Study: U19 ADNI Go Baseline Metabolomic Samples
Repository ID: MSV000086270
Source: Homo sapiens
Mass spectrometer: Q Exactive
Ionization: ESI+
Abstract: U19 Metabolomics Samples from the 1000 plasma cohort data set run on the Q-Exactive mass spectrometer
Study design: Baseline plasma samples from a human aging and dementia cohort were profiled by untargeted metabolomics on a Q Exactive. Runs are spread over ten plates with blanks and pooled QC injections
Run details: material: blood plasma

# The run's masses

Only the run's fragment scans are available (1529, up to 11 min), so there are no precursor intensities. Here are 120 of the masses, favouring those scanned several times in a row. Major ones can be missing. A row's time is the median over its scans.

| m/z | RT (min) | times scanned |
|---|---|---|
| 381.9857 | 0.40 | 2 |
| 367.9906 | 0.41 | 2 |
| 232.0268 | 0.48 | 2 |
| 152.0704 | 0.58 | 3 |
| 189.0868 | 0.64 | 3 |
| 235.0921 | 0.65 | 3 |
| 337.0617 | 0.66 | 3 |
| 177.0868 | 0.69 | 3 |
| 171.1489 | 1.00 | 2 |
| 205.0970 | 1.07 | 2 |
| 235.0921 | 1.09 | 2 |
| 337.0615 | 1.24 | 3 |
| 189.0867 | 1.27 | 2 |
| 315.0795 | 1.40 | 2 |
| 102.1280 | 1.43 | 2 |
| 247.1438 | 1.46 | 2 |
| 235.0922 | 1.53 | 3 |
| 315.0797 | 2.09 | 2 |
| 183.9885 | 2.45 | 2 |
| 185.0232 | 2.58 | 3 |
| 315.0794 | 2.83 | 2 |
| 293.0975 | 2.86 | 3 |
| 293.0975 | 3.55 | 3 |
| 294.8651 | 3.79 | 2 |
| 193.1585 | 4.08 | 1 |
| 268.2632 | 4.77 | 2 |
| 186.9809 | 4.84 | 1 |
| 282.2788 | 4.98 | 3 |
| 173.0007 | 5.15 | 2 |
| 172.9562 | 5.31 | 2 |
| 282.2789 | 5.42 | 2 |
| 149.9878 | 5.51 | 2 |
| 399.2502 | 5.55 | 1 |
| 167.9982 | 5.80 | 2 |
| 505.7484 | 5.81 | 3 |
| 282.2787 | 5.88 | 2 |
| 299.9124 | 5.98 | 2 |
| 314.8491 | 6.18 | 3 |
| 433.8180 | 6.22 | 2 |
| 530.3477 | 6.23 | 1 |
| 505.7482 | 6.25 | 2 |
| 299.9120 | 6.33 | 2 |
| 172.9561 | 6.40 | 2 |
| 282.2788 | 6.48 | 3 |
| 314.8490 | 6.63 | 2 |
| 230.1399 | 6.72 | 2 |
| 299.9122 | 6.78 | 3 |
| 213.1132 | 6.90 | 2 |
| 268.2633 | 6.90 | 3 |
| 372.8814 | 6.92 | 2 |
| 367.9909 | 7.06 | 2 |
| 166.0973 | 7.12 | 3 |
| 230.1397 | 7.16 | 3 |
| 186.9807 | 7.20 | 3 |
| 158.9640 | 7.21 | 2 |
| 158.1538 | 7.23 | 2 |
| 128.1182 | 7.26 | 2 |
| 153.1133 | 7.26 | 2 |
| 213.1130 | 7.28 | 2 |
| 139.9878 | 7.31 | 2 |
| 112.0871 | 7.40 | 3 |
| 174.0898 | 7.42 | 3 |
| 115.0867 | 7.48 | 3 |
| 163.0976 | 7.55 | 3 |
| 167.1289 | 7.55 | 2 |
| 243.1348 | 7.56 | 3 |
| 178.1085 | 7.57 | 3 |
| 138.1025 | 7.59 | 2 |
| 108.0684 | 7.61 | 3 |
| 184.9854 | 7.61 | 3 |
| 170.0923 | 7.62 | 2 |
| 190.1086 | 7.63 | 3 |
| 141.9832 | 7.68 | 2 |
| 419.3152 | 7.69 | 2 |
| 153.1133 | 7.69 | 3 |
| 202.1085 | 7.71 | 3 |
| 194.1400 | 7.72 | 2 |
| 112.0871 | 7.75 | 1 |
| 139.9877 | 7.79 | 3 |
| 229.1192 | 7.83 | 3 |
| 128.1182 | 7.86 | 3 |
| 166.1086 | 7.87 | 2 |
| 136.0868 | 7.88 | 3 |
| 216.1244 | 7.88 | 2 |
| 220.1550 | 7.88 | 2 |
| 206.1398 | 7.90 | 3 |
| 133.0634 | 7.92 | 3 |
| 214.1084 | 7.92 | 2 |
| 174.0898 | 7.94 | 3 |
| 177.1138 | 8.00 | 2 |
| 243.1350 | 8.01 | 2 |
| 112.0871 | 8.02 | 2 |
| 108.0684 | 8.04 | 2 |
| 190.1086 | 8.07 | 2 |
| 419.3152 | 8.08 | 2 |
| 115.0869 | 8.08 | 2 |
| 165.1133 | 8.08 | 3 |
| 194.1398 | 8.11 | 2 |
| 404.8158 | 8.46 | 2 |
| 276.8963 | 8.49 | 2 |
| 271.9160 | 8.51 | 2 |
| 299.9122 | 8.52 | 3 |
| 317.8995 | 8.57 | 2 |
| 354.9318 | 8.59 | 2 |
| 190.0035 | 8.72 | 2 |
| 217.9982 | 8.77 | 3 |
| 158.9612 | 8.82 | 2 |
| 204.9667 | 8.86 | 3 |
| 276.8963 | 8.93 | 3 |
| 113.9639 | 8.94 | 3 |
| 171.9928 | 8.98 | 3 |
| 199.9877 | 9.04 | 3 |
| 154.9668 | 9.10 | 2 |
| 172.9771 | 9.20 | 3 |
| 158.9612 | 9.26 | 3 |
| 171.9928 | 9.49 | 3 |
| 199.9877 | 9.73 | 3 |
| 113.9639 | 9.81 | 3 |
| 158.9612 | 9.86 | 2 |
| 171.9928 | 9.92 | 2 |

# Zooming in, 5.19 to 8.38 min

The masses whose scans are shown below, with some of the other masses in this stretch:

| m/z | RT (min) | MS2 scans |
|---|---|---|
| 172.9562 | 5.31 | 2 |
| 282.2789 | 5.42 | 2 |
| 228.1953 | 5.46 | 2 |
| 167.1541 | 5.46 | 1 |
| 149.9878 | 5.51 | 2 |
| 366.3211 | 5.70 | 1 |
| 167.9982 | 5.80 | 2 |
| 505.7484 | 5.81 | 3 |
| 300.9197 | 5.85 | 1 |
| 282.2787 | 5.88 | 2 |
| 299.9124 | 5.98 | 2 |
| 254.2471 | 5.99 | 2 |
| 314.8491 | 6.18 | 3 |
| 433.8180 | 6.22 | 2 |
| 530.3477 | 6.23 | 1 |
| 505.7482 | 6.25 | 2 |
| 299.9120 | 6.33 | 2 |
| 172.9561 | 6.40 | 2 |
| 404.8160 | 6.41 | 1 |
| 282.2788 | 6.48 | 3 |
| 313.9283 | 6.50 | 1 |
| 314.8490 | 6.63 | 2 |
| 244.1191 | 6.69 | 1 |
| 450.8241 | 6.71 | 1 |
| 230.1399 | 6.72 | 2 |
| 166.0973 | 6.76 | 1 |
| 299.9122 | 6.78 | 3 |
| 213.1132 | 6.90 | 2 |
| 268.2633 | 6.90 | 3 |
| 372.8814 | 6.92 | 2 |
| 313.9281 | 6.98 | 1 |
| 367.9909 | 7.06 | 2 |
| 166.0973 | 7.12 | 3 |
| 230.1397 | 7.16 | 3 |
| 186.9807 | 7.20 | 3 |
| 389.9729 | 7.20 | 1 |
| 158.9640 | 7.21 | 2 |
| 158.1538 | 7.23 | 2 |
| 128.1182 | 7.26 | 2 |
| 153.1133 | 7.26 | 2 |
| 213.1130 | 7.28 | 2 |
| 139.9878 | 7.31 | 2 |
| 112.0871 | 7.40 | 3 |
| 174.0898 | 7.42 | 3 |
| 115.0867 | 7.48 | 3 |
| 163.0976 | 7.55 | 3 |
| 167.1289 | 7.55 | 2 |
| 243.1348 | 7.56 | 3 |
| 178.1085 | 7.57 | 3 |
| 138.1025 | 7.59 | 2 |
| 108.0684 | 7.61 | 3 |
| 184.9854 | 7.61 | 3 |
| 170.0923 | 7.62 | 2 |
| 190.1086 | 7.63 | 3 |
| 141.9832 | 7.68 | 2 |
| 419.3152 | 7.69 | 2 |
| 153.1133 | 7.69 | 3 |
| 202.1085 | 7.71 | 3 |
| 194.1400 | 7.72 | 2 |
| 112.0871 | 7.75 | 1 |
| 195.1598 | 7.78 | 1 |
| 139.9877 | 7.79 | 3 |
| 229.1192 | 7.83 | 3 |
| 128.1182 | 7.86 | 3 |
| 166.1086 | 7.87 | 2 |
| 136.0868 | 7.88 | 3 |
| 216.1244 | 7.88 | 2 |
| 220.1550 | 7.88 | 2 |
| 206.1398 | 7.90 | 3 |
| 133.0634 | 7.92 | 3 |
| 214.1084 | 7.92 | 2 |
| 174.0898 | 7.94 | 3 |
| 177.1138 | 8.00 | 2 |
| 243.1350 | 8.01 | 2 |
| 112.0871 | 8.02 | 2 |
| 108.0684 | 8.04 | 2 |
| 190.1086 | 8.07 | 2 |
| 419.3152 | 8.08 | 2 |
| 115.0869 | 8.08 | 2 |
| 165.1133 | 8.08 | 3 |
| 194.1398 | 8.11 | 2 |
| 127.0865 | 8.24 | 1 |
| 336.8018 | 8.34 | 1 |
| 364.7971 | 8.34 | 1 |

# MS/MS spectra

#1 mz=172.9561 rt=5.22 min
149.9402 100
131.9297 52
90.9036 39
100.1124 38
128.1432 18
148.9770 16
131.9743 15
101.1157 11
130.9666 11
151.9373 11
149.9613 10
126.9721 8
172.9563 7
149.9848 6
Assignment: Reads as inorganic or metal-containing ion.

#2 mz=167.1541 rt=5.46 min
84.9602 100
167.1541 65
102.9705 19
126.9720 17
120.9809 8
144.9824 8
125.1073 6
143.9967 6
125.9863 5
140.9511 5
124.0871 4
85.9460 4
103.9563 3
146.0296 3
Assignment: Tentative composition C10H19N2+. The call may need more than this one scan. Much of the strong signal is not assigned to this ion.

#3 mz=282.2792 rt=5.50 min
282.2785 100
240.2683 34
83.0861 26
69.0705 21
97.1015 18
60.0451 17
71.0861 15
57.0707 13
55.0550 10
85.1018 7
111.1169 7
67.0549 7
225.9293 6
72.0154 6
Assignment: Composition C18H36NO+; not identified further.
Possible structures (probability):
- N-[(E)-hexadec-2-enyl]acetamide, CCCCCCCCCCCCCC=CCNC(C)=O as [M+H]+ (0.44)
- N-[(2S,3R)-3-hydroxyhexadecan-2-yl]acetamide, CCCCCCCCCCCCCC(O)C(C)NC(C)=O as [M+H-H2O]+ (0.08)
- not listed (0.48)
Peak assignments:
- 55.0550: C4H7+
- 57.0707: C4H9+
- 60.0451: C2H6NO+
- 67.0549: C5H7+
- 69.0705: C5H9+
- 71.0861: C5H11+
- 83.0861: C6H11+
- 85.1018: C6H13+
- 97.1015: C7H13+
- 111.1169: C8H15+
- 240.2683: C16H34N+ (loss of C2H2O)
- 282.2785: C18H36NO+ precursor

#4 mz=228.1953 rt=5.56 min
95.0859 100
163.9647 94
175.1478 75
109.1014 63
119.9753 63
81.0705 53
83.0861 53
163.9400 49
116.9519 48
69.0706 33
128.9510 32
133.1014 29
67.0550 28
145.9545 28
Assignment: Composition C13H26NO2+; not identified further.
Peak assignments:
- 67.0550: C5H7+
- 69.0706: C5H9+
- 81.0705: C6H9+
- 83.0861: C6H11+
- 95.0859: C7H11+
- 109.1014: C8H13+
- 133.1014: C10H13+
- 175.1478: C13H19+ (loss of 2 H2O + NH3)

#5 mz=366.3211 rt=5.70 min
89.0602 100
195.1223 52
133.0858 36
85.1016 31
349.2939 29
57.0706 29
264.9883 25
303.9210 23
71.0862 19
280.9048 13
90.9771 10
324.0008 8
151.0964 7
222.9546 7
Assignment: [M+NH4]+ of C19H40O5; a weak lead is 2-[2-[2-(2-undecoxyethoxy)ethoxy]ethoxy]ethanol, CCCCCCCCCCCOCCOCCOCCOCCO or something close to it. Class: Organooxygen compounds.
Peak assignments:
- 57.0706: C4H9+
- 71.0862: C5H11+
- 85.1016: C6H13+
- 151.0964: C6H15O4+
- 195.1223: C8H19O5+

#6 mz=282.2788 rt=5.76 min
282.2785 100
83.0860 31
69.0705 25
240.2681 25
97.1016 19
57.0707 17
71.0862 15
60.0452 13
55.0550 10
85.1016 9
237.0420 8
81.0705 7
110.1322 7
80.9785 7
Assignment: Composition C18H36NO+; not identified further.
Possible structures (probability):
- N-[(E)-hexadec-2-enyl]acetamide, CCCCCCCCCCCCCC=CCNC(C)=O as [M+H]+ (0.44)
- N-[(2S,3R)-3-hydroxyhexadecan-2-yl]acetamide, CCCCCCCCCCCCCC(O)C(C)NC(C)=O as [M+H-H2O]+ (0.08)
- not listed (0.48)
Peak assignments:
- 55.0550: C4H7+
- 57.0707: C4H9+
- 60.0452: C2H6NO+
- 69.0705: C5H9+
- 71.0862: C5H11+
- 81.0705: C6H9+
- 83.0860: C6H11+
- 85.1016: C6H13+
- 97.1016: C7H13+
- 240.2681: C16H34N+ (loss of C2H2O)
- 282.2785: C18H36NO+ precursor

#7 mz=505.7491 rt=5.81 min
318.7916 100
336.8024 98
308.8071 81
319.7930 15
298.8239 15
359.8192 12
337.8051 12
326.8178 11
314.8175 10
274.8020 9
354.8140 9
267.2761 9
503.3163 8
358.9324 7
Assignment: Reads as inorganic or metal-containing ion.

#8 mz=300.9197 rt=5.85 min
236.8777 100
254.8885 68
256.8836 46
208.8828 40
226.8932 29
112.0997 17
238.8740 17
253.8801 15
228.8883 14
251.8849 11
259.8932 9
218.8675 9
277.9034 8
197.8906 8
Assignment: Reads as inorganic or metal-containing ion.

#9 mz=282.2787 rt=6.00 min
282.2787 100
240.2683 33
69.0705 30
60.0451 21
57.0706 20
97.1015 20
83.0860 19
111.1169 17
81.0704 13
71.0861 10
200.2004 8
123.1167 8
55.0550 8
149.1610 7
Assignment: Composition C18H36NO+; not identified further.
Possible structures (probability):
- N-[(E)-hexadec-2-enyl]acetamide, CCCCCCCCCCCCCC=CCNC(C)=O as [M+H]+ (0.44)
- N-[(2S,3R)-3-hydroxyhexadecan-2-yl]acetamide, CCCCCCCCCCCCCC(O)C(C)NC(C)=O as [M+H-H2O]+ (0.08)
- not listed (0.48)
Peak assignments:
- 55.0550: C4H7+
- 57.0706: C4H9+
- 60.0451: C2H6NO+
- 69.0705: C5H9+
- 71.0861: C5H11+
- 81.0704: C6H9+
- 83.0860: C6H11+
- 97.1015: C7H13+
- 111.1169: C8H15+
- 123.1167: C9H15+
- 200.2004: C12H26NO+ (loss of C6H10)
- 240.2683: C16H34N+ (loss of C2H2O)
- 282.2787: C18H36NO+ precursor

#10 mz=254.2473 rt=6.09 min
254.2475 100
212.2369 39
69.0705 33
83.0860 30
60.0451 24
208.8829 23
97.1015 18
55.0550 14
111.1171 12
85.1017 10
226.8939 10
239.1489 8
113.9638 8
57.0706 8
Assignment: Composition C16H32NO+; not identified further.
Possible structures (probability):
- N-[(Z)-tetradec-9-enyl]acetamide, CCCCC=CCCCCCCCCNC(C)=O as [M+H]+ (0.17)
- N-(3-hydroxytetradecan-2-yl)acetamide, CCCCCCCCCCCC(O)C(C)NC(C)=O as [M+H-H2O]+ (0.11)
- not listed (0.72)
Peak assignments:
- 55.0550: C4H7+
- 57.0706: C4H9+
- 60.0451: C2H6NO+
- 69.0705: C5H9+
- 83.0860: C6H11+
- 85.1017: C6H13+
- 97.1015: C7H13+
- 111.1171: C8H15+
- 212.2369: C14H30N+ (loss of C2H2O)
- 254.2475: C16H32NO+ precursor

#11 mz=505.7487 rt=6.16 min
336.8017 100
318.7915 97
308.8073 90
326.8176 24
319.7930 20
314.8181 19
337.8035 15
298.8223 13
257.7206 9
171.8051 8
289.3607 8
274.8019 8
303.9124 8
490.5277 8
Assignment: Reads as inorganic or metal-containing ion.

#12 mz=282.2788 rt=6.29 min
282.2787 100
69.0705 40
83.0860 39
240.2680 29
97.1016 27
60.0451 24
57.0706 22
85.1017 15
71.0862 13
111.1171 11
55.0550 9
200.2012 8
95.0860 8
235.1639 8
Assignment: Composition C18H36NO+; not identified further.
Possible structures (probability):
- N-[(E)-hexadec-2-enyl]acetamide, CCCCCCCCCCCCCC=CCNC(C)=O as [M+H]+ (0.44)
- N-[(2S,3R)-3-hydroxyhexadecan-2-yl]acetamide, CCCCCCCCCCCCCC(O)C(C)NC(C)=O as [M+H-H2O]+ (0.08)
- not listed (0.48)
Peak assignments:
- 55.0550: C4H7+
- 57.0706: C4H9+
- 60.0451: C2H6NO+
- 69.0705: C5H9+
- 71.0862: C5H11+
- 83.0860: C6H11+
- 85.1017: C6H13+
- 95.0860: C7H11+
- 97.1016: C7H13+
- 111.1171: C8H15+
- 200.2012: C12H26NO+ (loss of C6H10)
- 240.2680: C16H34N+ (loss of C2H2O)
- 282.2787: C18H36NO+ precursor

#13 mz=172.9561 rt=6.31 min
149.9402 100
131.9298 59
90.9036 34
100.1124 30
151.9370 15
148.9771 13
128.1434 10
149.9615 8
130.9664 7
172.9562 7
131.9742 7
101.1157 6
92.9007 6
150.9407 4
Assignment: Reads as inorganic or metal-containing ion.

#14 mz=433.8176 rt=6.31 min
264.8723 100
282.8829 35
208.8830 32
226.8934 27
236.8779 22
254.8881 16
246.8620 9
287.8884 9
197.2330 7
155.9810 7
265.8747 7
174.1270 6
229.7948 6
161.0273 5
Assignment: Reads as inorganic or metal-containing ion.

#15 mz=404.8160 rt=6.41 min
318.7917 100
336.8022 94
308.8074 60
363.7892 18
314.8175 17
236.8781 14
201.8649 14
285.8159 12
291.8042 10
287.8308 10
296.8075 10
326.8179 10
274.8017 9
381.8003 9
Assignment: Reads as inorganic or metal-containing ion.

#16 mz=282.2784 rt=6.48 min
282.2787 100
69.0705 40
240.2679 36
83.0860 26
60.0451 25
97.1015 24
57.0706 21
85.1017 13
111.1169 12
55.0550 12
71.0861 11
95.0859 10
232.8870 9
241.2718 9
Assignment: Composition C18H36NO+; not identified further.
Possible structures (probability):
- N-[(E)-hexadec-2-enyl]acetamide, CCCCCCCCCCCCCC=CCNC(C)=O as [M+H]+ (0.44)
- N-[(2S,3R)-3-hydroxyhexadecan-2-yl]acetamide, CCCCCCCCCCCCCC(O)C(C)NC(C)=O as [M+H-H2O]+ (0.08)
- not listed (0.48)
Peak assignments:
- 55.0550: C4H7+
- 57.0706: C4H9+
- 60.0451: C2H6NO+
- 69.0705: C5H9+
- 71.0861: C5H11+
- 83.0860: C6H11+
- 85.1017: C6H13+
- 95.0859: C7H11+
- 97.1015: C7H13+
- 111.1169: C8H15+
- 240.2679: C16H34N+ (loss of C2H2O)
- 282.2787: C18H36NO+ precursor

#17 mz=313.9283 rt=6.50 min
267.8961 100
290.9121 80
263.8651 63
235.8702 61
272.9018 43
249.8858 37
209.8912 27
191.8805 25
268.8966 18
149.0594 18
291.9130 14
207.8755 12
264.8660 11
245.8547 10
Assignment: Reads as inorganic or metal-containing ion.

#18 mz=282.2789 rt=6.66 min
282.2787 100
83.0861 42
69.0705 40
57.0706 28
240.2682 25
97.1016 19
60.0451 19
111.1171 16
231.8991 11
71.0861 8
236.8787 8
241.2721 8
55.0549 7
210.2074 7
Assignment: Composition C18H36NO+; not identified further.
Possible structures (probability):
- N-[(E)-hexadec-2-enyl]acetamide, CCCCCCCCCCCCCC=CCNC(C)=O as [M+H]+ (0.44)
- N-[(2S,3R)-3-hydroxyhexadecan-2-yl]acetamide, CCCCCCCCCCCCCC(O)C(C)NC(C)=O as [M+H-H2O]+ (0.08)
- not listed (0.48)
Peak assignments:
- 55.0549: C4H7+
- 57.0706: C4H9+
- 60.0451: C2H6NO+
- 69.0705: C5H9+
- 71.0861: C5H11+
- 83.0861: C6H11+
- 97.1016: C7H13+
- 111.1171: C8H15+
- 240.2682: C16H34N+ (loss of C2H2O)
- 282.2787: C18H36NO+ precursor

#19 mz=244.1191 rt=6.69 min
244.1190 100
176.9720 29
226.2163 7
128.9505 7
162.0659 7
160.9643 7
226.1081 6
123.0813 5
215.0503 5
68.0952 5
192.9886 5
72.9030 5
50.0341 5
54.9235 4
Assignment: Neutral losses: H2O to 226.1081. By mass alone: 162.0659 C8H8N3O+. No confident formula. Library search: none.

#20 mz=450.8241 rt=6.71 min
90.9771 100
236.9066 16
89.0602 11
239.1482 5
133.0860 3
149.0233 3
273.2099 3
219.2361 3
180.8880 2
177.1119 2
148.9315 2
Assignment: Reads as inorganic or metal-containing ion.

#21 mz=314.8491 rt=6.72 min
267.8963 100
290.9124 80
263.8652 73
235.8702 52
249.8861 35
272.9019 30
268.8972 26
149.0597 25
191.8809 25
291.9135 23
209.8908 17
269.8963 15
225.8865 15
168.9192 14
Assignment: Reads as inorganic or metal-containing ion.

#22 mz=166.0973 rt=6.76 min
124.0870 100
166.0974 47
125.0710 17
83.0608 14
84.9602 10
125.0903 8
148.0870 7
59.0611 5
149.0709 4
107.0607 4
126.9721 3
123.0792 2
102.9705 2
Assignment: C8H12N3O+; most likely C8H11N3O as [M+H]+. No structure assigned.
Possible structures for C8H11N3O [M+H]+ (probability):
- N-(4,6-dimethylpyrimidin-2-yl)acetamide, CC(=O)Nc1nc(C)cc(C)n1 (0.05)
- N-(2,5-dimethylpyrimidin-4-yl)acetamide, CC(=O)Nc1nc(C)ncc1C (in silico) (0.05)
- not listed (0.90)
Peak assignments:
- 59.0611: C2H7N2+
- 83.0608: C4H7N2+ (loss of C4H5NO)
- 107.0607: C6H7N2+ (loss of C2H5NO)
- 124.0870: C6H10N3+ (loss of C2H2O)
- 125.0710: C6H9N2O+ (loss of C2H3N)
- 148.0870: C8H10N3+ (loss of H2O)
- 149.0709: C8H9N2O+ (loss of NH3)
- 166.0974: C8H12N3O+ precursor

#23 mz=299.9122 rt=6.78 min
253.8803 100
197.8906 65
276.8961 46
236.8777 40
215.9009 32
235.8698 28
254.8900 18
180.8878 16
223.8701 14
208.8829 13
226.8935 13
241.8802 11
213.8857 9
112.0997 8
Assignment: Reads as inorganic or metal-containing ion.

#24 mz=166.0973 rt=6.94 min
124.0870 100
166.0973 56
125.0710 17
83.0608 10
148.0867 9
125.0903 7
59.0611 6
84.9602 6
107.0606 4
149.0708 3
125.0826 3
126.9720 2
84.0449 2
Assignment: C8H12N3O+; most likely C8H11N3O as [M+H]+. No structure assigned.
Possible structures for C8H11N3O [M+H]+ (probability):
- N-(2,5-dimethylpyrimidin-4-yl)acetamide, CC(=O)Nc1nc(C)ncc1C (in silico) (0.09)
- CC(=O)Nc1cnc(C)nc1C (in silico) (0.04)
- CC(=O)Nc1nc(C)cnc1C (in silico) (0.04)
- not listed (0.83)
Peak assignments:
- 59.0611: C2H7N2+
- 83.0608: C4H7N2+ (loss of C4H5NO)
- 124.0870: C6H10N3+ (loss of C2H2O)
- 125.0710: C6H9N2O+ (loss of C2H3N)
- 148.0867: C8H10N3+ (loss of H2O)
- 166.0973: C8H12N3O+ precursor

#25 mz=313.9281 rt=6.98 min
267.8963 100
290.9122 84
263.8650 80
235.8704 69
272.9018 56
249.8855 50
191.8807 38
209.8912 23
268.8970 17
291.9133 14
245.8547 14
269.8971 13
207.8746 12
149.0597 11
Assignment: Reads as inorganic or metal-containing ion.

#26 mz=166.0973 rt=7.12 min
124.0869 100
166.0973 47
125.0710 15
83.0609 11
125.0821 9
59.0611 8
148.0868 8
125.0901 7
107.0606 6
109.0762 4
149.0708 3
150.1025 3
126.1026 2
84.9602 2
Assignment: C8H12N3O+; most likely C8H11N3O as [M+H]+. No structure assigned.
Possible structures for C8H11N3O [M+H]+ (probability):
- N-(2,5-dimethylpyrimidin-4-yl)acetamide, CC(=O)Nc1nc(C)ncc1C (in silico) (0.09)
- CC(=O)Nc1cnc(C)nc1C (in silico) (0.04)
- CC(=O)Nc1nc(C)cnc1C (in silico) (0.04)
- not listed (0.83)
Peak assignments:
- 59.0611: C2H7N2+
- 83.0609: C4H7N2+ (loss of C4H5NO)
- 107.0606: C6H7N2+ (loss of C2H5NO)
- 124.0869: C6H10N3+ (loss of C2H2O)
- 125.0710: C6H9N2O+ (loss of C2H3N)
- 148.0868: C8H10N3+ (loss of H2O)
- 166.0973: C8H12N3O+ precursor

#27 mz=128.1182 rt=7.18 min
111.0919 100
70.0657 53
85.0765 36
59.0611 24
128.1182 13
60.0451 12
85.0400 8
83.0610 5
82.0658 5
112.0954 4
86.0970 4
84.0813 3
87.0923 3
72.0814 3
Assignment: Composition C6H14N3+; not identified further.
Possible structures for C6H13N3 [M+H]+ (probability):
- 2-(2-methyl-4,5-dihydroimidazol-1-yl)ethanamine, CC1=NCCN1CCN (0.10)
- not listed (0.90)
Peak assignments:
- 59.0611: C2H7N2+ (loss of C4H7N)
- 70.0657: C4H8N+ (loss of C2H6N2)
- 82.0658: C5H8N+ (loss of CH6N2)
- 83.0610: C4H7N2+ (loss of C2H7N)
- 85.0765: C4H9N2+ (loss of C2H5N)
- 86.0970: C5H12N+ (loss of CH2N2)
- 111.0919: C6H11N2+ (loss of NH3)
- 128.1182: C6H14N3+ precursor

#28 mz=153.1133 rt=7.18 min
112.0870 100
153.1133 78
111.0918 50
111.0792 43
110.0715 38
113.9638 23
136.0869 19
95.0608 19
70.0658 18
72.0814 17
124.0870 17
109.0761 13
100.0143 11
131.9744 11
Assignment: Composition C7H13N4+; not identified further.
Peak assignments:
- 70.0658: C4H8N+ (loss of C3H5N3)
- 72.0814: C4H10N+ (loss of C3H3N3)
- 95.0608: C5H7N2+ (loss of C2H6N2)
- 109.0761: C6H9N2+ (loss of CH4N2)
- 110.0715: C5H8N3+ (loss of C2H5N)
- 111.0918: C6H11N2+ (loss of CH2N2)
- 112.0870: C5H10N3+ (loss of C2H3N)
- 124.0870: C6H10N3+ (loss of CH3N)
- 136.0869: C7H10N3+ (loss of NH3)
- 153.1133: C7H13N4+ precursor

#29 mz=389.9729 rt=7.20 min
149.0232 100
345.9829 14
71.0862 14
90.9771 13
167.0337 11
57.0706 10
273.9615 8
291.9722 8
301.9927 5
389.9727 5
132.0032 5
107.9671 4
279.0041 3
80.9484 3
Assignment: Neutral losses: CO2 to 345.9829. By mass alone: 167.0337 C8H7O4+. No confident formula. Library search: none.

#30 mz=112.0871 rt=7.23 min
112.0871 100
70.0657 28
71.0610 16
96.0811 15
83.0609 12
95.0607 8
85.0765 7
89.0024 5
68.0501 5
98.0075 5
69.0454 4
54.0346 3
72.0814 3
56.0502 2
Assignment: Composition C5H10N3+; not identified further.
Peak assignments:
- 54.0346: C3H4N+ (loss of C2H6N2)
- 56.0502: C3H6N+ (loss of C2H4N2)
- 68.0501: C4H6N+ (loss of CH4N2)
- 69.0454: C3H5N2+ (loss of C2H5N)
- 70.0657: C4H8N+ (loss of CH2N2)
- 71.0610: C3H7N2+ (loss of C2H3N)
- 72.0814: C4H10N+ (loss of CN2)
- 83.0609: C4H7N2+ (loss of CH3N)
- 85.0765: C4H9N2+ (loss of HCN)
- 95.0607: C5H7N2+ (loss of NH3)
- 112.0871: C5H10N3+ precursor

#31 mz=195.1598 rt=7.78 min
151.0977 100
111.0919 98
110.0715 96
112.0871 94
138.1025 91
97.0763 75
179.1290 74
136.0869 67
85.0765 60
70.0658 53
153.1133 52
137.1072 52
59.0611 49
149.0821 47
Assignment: Tentative composition C10H19N4+.
Peak assignments:
- 59.0611: C2H7N2+
- 70.0658: C4H8N+
- 85.0765: C4H9N2+
- 97.0763: C5H9N2+ (loss of C5H10N2)
- 110.0715: C5H8N3+ (loss of C5H11N)
- 111.0919: C6H11N2+ (loss of C4H8N2)
- 112.0871: C5H10N3+ (loss of C5H9N)
- 136.0869: C7H10N3+ (loss of C3H9N)
- 137.1072: C8H13N2+ (loss of C2H6N2)
- 138.1025: C7H12N3+ (loss of C3H7N)
- 151.0977: C7H11N4+ (loss of C3H8)
- 153.1133: C7H13N4+ (loss of C3H6)
- 179.1290: C9H15N4+ (loss of CH4)

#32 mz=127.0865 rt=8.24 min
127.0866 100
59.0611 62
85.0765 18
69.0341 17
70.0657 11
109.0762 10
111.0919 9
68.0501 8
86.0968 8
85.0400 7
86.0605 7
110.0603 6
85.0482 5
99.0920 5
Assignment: C6H11N2O+; most likely C6H10N2O as [M+H]+. No structure assigned.
Peak assignments:
- 59.0611: C2H7N2+ (loss of C4H4O)
- 68.0501: C4H6N+ (loss of C2H5NO)
- 69.0341: C4H5O+ (loss of C2H6N2)
- 70.0657: C4H8N+ (loss of C2H3NO)
- 85.0400: C3H5N2O+ (loss of C3H6)
- 85.0765: C4H9N2+ (loss of C2H2O)
- 86.0605: C4H8NO+ (loss of C2H3N)
- 99.0920: C5H11N2+ (loss of CO)
- 109.0762: C6H9N2+ (loss of H2O)
- 110.0603: C6H8NO+ (loss of NH3)
- 127.0866: C6H11N2O+ precursor

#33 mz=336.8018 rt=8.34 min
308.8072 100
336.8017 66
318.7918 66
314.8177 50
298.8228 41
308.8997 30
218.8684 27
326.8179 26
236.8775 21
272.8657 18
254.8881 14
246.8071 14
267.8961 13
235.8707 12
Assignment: Reads as inorganic or metal-containing ion.

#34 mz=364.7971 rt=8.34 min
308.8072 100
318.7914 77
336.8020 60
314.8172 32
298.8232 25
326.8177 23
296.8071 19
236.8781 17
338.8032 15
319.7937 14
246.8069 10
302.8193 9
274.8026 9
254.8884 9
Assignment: Reads as inorganic or metal-containing ion.

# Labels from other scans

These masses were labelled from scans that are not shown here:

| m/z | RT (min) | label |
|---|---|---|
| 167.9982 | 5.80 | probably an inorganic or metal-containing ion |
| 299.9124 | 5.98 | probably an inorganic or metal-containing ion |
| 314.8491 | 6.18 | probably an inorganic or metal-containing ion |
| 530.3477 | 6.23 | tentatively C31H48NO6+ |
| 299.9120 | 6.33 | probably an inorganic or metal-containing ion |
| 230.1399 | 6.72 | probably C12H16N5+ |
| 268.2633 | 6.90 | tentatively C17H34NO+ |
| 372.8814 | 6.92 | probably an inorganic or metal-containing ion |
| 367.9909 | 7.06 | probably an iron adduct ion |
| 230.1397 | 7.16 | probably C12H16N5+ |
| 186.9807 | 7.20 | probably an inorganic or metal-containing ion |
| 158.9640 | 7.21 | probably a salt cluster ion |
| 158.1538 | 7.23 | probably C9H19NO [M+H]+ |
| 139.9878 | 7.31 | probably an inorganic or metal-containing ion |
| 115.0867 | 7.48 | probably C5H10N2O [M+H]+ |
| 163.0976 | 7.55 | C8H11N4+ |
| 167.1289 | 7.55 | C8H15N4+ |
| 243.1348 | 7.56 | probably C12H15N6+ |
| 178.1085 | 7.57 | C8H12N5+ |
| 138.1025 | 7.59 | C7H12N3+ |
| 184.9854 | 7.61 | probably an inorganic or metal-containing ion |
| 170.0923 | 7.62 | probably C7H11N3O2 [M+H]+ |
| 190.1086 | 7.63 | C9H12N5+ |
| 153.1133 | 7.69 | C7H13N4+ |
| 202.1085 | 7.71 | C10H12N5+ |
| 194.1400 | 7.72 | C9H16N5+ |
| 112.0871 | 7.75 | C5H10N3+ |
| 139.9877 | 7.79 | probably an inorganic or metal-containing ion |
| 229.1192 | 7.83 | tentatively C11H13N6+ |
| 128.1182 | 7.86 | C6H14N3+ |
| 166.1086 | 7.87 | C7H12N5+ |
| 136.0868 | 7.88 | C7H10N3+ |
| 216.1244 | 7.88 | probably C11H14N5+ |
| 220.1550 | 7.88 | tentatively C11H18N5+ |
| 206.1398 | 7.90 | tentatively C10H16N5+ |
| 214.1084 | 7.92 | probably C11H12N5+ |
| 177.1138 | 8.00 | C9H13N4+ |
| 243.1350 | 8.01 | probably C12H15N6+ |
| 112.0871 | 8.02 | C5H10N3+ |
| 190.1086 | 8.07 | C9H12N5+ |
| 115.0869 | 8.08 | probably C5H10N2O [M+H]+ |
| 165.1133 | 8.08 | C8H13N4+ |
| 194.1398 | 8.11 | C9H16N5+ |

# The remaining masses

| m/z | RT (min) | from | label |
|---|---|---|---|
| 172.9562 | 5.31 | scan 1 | probably an inorganic or metal-containing ion |
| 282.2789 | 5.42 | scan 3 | C18H36NO+ |
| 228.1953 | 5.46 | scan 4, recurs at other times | C13H26NO2+ (perhaps background, or a peak's tail) |
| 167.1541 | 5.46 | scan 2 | tentatively C10H19N2+ (the spectrum may be mixed) |
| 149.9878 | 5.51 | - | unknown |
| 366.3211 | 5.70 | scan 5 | tentatively 2-[2-[2-(2-undecoxyethoxy)ethoxy]ethoxy]ethanol or an isomer, C19H40O5 [M+NH4]+, usually a lab contaminant |
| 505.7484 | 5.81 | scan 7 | probably an inorganic or metal-containing ion |
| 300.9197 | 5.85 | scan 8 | probably an inorganic or metal-containing ion |
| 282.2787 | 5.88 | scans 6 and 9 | C18H36NO+ |
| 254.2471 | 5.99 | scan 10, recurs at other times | C16H32NO+ (perhaps background, or a peak's tail) |
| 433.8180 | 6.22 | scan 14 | probably an inorganic or metal-containing ion |
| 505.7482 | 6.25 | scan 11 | probably an inorganic or metal-containing ion |
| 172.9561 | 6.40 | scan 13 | probably an inorganic or metal-containing ion |
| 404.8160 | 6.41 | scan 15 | probably an inorganic or metal-containing ion |
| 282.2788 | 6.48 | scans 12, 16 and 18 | C18H36NO+ |
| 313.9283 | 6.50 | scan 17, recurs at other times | probably an inorganic or metal-containing ion (perhaps background, or a peak's tail) |
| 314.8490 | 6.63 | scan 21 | probably an inorganic or metal-containing ion |
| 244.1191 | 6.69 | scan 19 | unknown |
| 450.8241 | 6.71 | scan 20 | probably an inorganic or metal-containing ion |
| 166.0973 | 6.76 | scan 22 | probably C8H11N3O [M+H]+ |
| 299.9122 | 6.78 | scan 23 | probably an inorganic or metal-containing ion |
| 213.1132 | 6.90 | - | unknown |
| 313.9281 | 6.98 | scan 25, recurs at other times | probably an inorganic or metal-containing ion (perhaps background, or a peak's tail) |
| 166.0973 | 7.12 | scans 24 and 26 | probably C8H11N3O [M+H]+ |
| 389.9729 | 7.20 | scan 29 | unknown |
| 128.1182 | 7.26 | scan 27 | C6H14N3+ |
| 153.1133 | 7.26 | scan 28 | C7H13N4+ |
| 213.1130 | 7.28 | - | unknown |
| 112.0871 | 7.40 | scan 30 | C5H10N3+ |
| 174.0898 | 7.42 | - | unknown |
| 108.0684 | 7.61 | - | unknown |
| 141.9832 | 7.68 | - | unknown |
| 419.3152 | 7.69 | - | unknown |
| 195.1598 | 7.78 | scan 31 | tentatively C10H19N4+ |
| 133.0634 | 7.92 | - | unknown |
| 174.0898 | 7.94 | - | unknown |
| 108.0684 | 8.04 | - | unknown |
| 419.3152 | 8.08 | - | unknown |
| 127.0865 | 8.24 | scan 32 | probably C6H10N2O [M+H]+ |
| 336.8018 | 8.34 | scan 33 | probably an inorganic or metal-containing ion |
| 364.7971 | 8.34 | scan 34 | probably an inorganic or metal-containing ion |